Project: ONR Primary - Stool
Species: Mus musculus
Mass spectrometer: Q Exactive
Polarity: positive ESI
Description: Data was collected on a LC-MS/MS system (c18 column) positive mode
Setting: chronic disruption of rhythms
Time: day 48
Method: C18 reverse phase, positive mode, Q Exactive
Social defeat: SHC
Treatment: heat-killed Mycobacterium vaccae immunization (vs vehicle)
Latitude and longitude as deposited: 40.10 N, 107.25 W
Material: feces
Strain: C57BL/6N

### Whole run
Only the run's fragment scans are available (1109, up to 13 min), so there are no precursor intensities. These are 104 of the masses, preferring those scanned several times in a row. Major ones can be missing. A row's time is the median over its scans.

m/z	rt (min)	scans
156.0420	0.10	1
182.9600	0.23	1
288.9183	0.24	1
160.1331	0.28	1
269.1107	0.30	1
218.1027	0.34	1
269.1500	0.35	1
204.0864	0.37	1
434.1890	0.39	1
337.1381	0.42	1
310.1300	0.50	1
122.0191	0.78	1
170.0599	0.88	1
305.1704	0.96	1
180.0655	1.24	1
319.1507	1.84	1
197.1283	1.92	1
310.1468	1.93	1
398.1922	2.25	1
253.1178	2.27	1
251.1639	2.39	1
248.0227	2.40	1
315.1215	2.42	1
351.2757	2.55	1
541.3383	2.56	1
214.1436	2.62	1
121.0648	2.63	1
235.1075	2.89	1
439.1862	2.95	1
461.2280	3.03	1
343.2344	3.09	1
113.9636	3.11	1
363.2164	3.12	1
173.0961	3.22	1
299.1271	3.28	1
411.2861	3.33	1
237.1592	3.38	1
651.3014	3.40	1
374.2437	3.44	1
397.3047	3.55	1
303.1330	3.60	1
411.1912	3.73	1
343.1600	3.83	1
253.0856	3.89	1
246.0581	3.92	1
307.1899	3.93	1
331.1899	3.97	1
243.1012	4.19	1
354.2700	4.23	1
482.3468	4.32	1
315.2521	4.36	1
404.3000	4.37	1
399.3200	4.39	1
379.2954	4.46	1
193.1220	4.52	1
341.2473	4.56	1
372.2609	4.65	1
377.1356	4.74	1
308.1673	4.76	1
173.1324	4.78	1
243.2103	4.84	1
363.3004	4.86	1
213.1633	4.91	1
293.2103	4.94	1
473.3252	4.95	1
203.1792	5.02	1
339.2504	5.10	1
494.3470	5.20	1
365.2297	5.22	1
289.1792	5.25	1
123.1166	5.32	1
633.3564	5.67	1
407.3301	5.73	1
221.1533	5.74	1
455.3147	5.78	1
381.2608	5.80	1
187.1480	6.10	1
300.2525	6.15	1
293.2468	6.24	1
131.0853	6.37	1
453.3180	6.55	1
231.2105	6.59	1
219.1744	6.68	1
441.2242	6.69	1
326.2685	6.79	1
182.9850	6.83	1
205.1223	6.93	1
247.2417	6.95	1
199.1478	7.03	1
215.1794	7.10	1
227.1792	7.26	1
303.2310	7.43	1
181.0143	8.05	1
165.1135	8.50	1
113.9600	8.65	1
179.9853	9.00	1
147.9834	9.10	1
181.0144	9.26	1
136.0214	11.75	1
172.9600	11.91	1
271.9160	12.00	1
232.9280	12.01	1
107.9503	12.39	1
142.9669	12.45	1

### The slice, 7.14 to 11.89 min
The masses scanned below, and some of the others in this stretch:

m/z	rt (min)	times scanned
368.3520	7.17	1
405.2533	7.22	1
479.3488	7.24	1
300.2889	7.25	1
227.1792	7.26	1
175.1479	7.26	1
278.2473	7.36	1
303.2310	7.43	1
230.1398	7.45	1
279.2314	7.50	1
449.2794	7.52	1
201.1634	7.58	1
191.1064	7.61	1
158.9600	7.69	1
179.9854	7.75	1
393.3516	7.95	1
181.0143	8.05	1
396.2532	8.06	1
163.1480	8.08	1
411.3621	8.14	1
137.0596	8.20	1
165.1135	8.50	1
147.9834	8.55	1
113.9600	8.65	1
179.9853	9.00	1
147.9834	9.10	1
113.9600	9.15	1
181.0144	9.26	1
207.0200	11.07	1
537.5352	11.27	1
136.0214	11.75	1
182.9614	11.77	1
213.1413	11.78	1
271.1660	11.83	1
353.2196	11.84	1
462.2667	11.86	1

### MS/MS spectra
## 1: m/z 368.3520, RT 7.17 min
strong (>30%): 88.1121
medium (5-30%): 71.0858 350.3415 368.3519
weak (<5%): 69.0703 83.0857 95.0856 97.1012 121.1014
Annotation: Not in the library, but it fragments like 3-hydroxyhexadecanoyl amylamine (CCCCCCCCCCCCCC(O)CC(=O)NCCCCC) offset by +26.0157 = +C2H2. 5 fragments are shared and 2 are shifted. Formula C23H45NO2, [M+H]+. The formula is firmer than the structure.
Peak assignments:
  69.0703 = C5H9+
  71.0858 = C5H11+
  83.0857 = C6H11+
  88.1121 = C5H14N+
  95.0856 = C7H11+
  97.1012 = C7H13+
  121.1014 = C9H13+
  350.3415 = C23H44NO+ loss of H2O
  368.3519 = C23H46NO2+ precursor

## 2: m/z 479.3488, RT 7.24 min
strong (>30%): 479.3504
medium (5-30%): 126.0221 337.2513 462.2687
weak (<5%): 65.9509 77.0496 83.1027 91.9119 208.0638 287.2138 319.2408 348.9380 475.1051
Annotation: Ion formula C30H48NaO3+; adduct and structure open. Another ion of the same compound would help confirm this.

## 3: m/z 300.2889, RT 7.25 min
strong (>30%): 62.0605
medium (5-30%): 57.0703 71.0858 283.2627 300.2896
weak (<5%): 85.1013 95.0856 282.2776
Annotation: [M+H]+, C18H37NO2, CCCCCCCCCCCCCCCC(=O)NCCO, Palmitoylethanolamide [level 2] Lipid shorthand: NAE 16:0. Branching and double-bond position are not determined by this spectrum.
Peak assignments:
  57.0703 = C4H9+
  62.0605 = C2H8NO+
  71.0858 = C5H11+
  85.1013 = C6H13+
  95.0856 = C7H11+
  283.2627 = C18H35O2+ loss of NH3
  300.2896 = C18H38NO2+ precursor

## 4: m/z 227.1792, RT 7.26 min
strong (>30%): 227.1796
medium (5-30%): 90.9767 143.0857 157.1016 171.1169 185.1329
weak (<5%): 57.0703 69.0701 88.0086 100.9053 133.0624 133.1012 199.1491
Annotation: Ion formula C17H23+; adduct and structure open. Confidence 1.00.
Peak assignments:
  57.0703 = C4H9+ loss of C13H14
  69.0701 = C5H9+ loss of C12H14
  133.1012 = C10H13+ loss of C7H10
  143.0857 = C11H11+ loss of C6H12
  157.1016 = C12H13+ loss of C5H10
  171.1169 = C13H15+ loss of C4H8
  185.1329 = C14H17+ loss of C3H6
  199.1491 = C15H19+ loss of C2H4
  227.1796 = C17H23+ precursor

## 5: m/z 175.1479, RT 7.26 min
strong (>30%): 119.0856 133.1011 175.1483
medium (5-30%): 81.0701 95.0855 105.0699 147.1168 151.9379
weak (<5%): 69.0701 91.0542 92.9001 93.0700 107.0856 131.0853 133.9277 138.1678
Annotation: Ion formula C13H19+; adduct and structure open. Confidence 1.00.
Peak assignments:
  69.0701 = C5H9+ loss of C8H10
  81.0701 = C6H9+ loss of C7H10
  91.0542 = C7H7+ loss of C6H12
  93.0700 = C7H9+ loss of C6H10
  95.0855 = C7H11+ loss of C6H8
  105.0699 = C8H9+ loss of C5H10
  107.0856 = C8H11+ loss of C5H8
  119.0856 = C9H11+ loss of C4H8
  133.1011 = C10H13+ loss of C3H6
  147.1168 = C11H15+ loss of C2H4
  175.1483 = C13H19+ precursor

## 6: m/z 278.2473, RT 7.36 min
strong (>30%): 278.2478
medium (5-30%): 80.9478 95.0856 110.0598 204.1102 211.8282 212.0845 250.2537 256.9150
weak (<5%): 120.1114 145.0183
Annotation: Ion formula C18H32NO+; adduct and structure open. Confidence 0.91.
Structure candidates for C18H31NO [M+H]+, most likely first:
  4-dodecoxyaniline, CCCCCCCCCCCCOc1ccc(N)cc1: 16%
  5-tridecyl-1H-pyrrole-2-carbaldehyde, CCCCCCCCCCCCCc1ccc(C=O)[nH]1: 6%
  4-tridecyl-1H-pyrrole-2-carbaldehyde, CCCCCCCCCCCCCc1c[nH]c(C=O)c1: 4%
  not listed: 74%
Peak assignments:
  95.0856 = C7H11+ loss of C11H21NO
  110.0598 = C6H8NO+ loss of C12H24
  250.2537 = C17H32N+ loss of CO
  278.2478 = C18H32NO+ precursor

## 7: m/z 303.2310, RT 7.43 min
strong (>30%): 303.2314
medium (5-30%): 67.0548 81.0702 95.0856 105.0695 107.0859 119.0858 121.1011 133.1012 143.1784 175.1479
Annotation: Ion formula C20H31O2+; adduct and structure open. Confidence 1.00.
Peak assignments:
  67.0548 = C5H7+
  81.0702 = C6H9+
  95.0856 = C7H11+
  105.0695 = C8H9+ loss of C12H22O2
  107.0859 = C8H11+ loss of C12H20O2
  119.0858 = C9H11+ loss of C11H20O2
  121.1011 = C9H13+ loss of C11H18O2
  133.1012 = C10H13+ loss of C10H18O2
  175.1479 = C13H19+ loss of C7H12O2
  303.2314 = C20H31O2+ precursor

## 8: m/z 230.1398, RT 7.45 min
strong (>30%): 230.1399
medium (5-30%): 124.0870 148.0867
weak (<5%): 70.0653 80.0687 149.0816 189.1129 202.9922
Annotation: Ion formula C12H16N5+; adduct and structure open. Confidence 1.00.
Peak assignments:
  70.0653 = C4H8N+ loss of C8H8N4
  124.0870 = C6H10N3+ loss of C6H6N2
  148.0867 = C8H10N3+ loss of C4H6N2
  149.0816 = C7H9N4+ loss of C5H7N
  189.1129 = C10H13N4+ loss of C2H3N
  230.1399 = C12H16N5+ precursor

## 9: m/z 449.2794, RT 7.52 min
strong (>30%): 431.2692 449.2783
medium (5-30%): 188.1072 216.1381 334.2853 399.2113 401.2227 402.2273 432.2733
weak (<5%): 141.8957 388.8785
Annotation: Ion formula C28H37N2O3+; adduct and structure open. Confidence 1.00.
Peak assignments:
  188.1072 = C12H14NO+
  216.1381 = C14H18NO+
  401.2227 = C26H29N2O2+
  431.2692 = C28H35N2O2+ loss of H2O
  449.2783 = C28H37N2O3+ precursor

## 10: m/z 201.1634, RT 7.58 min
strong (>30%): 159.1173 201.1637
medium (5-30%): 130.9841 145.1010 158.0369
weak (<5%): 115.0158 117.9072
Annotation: Ion formula C15H21+; adduct and structure open. Confidence 0.97.
Peak assignments:
  145.1010 = C11H13+ loss of C4H8
  159.1173 = C12H15+ loss of C3H6
  201.1637 = C15H21+ precursor

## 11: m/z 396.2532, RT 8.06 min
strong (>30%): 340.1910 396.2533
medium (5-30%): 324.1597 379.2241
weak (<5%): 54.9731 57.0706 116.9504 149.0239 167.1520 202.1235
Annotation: C25H34NO3+; most likely C25H33NO3 as [M+H]+. No structure assigned. Confidence 0.84.
Peak assignments:
  57.0706 = C4H9+
  149.0239 = C8H5O3+
  202.1235 = C13H16NO+ loss of C12H18O2
  324.1597 = C20H22NO3+ loss of C5H12
  340.1910 = C21H26NO3+ loss of C4H8
  396.2533 = C25H34NO3+ precursor

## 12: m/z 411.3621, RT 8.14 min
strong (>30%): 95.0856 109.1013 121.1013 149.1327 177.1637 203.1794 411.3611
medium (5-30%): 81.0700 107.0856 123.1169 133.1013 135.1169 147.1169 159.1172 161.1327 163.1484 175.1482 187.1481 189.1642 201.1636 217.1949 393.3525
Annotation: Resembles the [M+H-H2O]+ spectrum of Beta-Boswellic acid (CC1CCC2(C)CCC3(C)C(=CCC4C5(C)CCC(O)C(C)(C(=O)O)C5CCC43C)C2C1C, m/z 439.3571); the precursor differs by -CO. (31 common, 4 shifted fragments) Ion formula C29H47O+. The scaffold is a hypothesis.
Peak assignments:
  81.0700 = C6H9+
  95.0856 = C7H11+
  107.0856 = C8H11+
  109.1013 = C8H13+
  121.1013 = C9H13+
  123.1169 = C9H15+
  133.1013 = C10H13+
  135.1169 = C10H15+
  147.1169 = C11H15+
  149.1327 = C11H17+
  159.1172 = C12H15+
  161.1327 = C12H17+
  163.1484 = C12H19+
  175.1482 = C13H19+
  177.1637 = C13H21+
  187.1481 = C14H19+
  189.1642 = C14H21+
  201.1636 = C15H21+
  203.1794 = C15H23+
  217.1949 = C16H25+ loss of C13H22O
  411.3611 = C29H47O+ precursor

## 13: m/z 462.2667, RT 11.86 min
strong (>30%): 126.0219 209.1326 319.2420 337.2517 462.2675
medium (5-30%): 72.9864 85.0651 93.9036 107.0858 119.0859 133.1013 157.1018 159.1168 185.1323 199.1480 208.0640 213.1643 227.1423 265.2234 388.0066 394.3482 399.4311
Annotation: Ion formula probably C26H40NO4S+. Confidence 0.64.
Peak assignments:
  85.0651 = C5H9O+
  107.0858 = C8H11+
  119.0859 = C9H11+
  126.0219 = C2H8NO3S+
  133.1013 = C10H13+
  157.1018 = C12H13+
  159.1168 = C12H15+
  185.1323 = C14H17+
  199.1480 = C15H19+
  208.0640 = C7H14NO4S+
  209.1326 = C16H17+
  213.1643 = C16H21+
  227.1423 = C16H19O+
  319.2420 = C24H31+
  337.2517 = C24H33O+ loss of C2H7NO3S
  462.2675 = C26H40NO4S+ precursor

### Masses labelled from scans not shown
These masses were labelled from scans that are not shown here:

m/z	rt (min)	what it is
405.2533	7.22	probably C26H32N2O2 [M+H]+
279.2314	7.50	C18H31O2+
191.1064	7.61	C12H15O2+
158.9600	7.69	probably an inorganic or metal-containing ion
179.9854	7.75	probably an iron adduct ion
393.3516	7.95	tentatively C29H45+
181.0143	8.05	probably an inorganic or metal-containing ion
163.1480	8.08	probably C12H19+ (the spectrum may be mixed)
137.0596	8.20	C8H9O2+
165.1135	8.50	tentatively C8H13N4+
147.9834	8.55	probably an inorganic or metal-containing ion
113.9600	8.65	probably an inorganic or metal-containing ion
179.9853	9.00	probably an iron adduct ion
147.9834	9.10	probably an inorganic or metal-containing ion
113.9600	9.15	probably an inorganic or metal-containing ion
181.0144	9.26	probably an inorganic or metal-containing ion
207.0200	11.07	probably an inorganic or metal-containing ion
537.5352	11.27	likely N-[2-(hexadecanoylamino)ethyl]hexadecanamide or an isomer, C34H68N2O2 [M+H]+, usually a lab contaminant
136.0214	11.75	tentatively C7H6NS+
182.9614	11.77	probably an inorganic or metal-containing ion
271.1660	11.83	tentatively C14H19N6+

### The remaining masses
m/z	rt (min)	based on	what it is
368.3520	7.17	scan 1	probably C23H45NO2 [M+H]+
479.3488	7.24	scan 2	probably C30H48NaO3+
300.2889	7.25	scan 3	putatively Palmitoylethanolamide or an isomer, C18H37NO2 [M+H]+
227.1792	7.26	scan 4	C17H23+
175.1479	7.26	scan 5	C13H19+
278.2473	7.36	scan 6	C18H32NO+
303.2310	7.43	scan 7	C20H31O2+
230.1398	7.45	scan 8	C12H16N5+
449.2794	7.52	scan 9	C28H37N2O3+
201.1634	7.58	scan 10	C15H21+
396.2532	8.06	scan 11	probably C25H33NO3 [M+H]+
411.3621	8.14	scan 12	C29H47O+
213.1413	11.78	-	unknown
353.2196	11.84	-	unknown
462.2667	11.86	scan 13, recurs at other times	tentatively C26H40NO4S+ (perhaps background, or a peak's tail)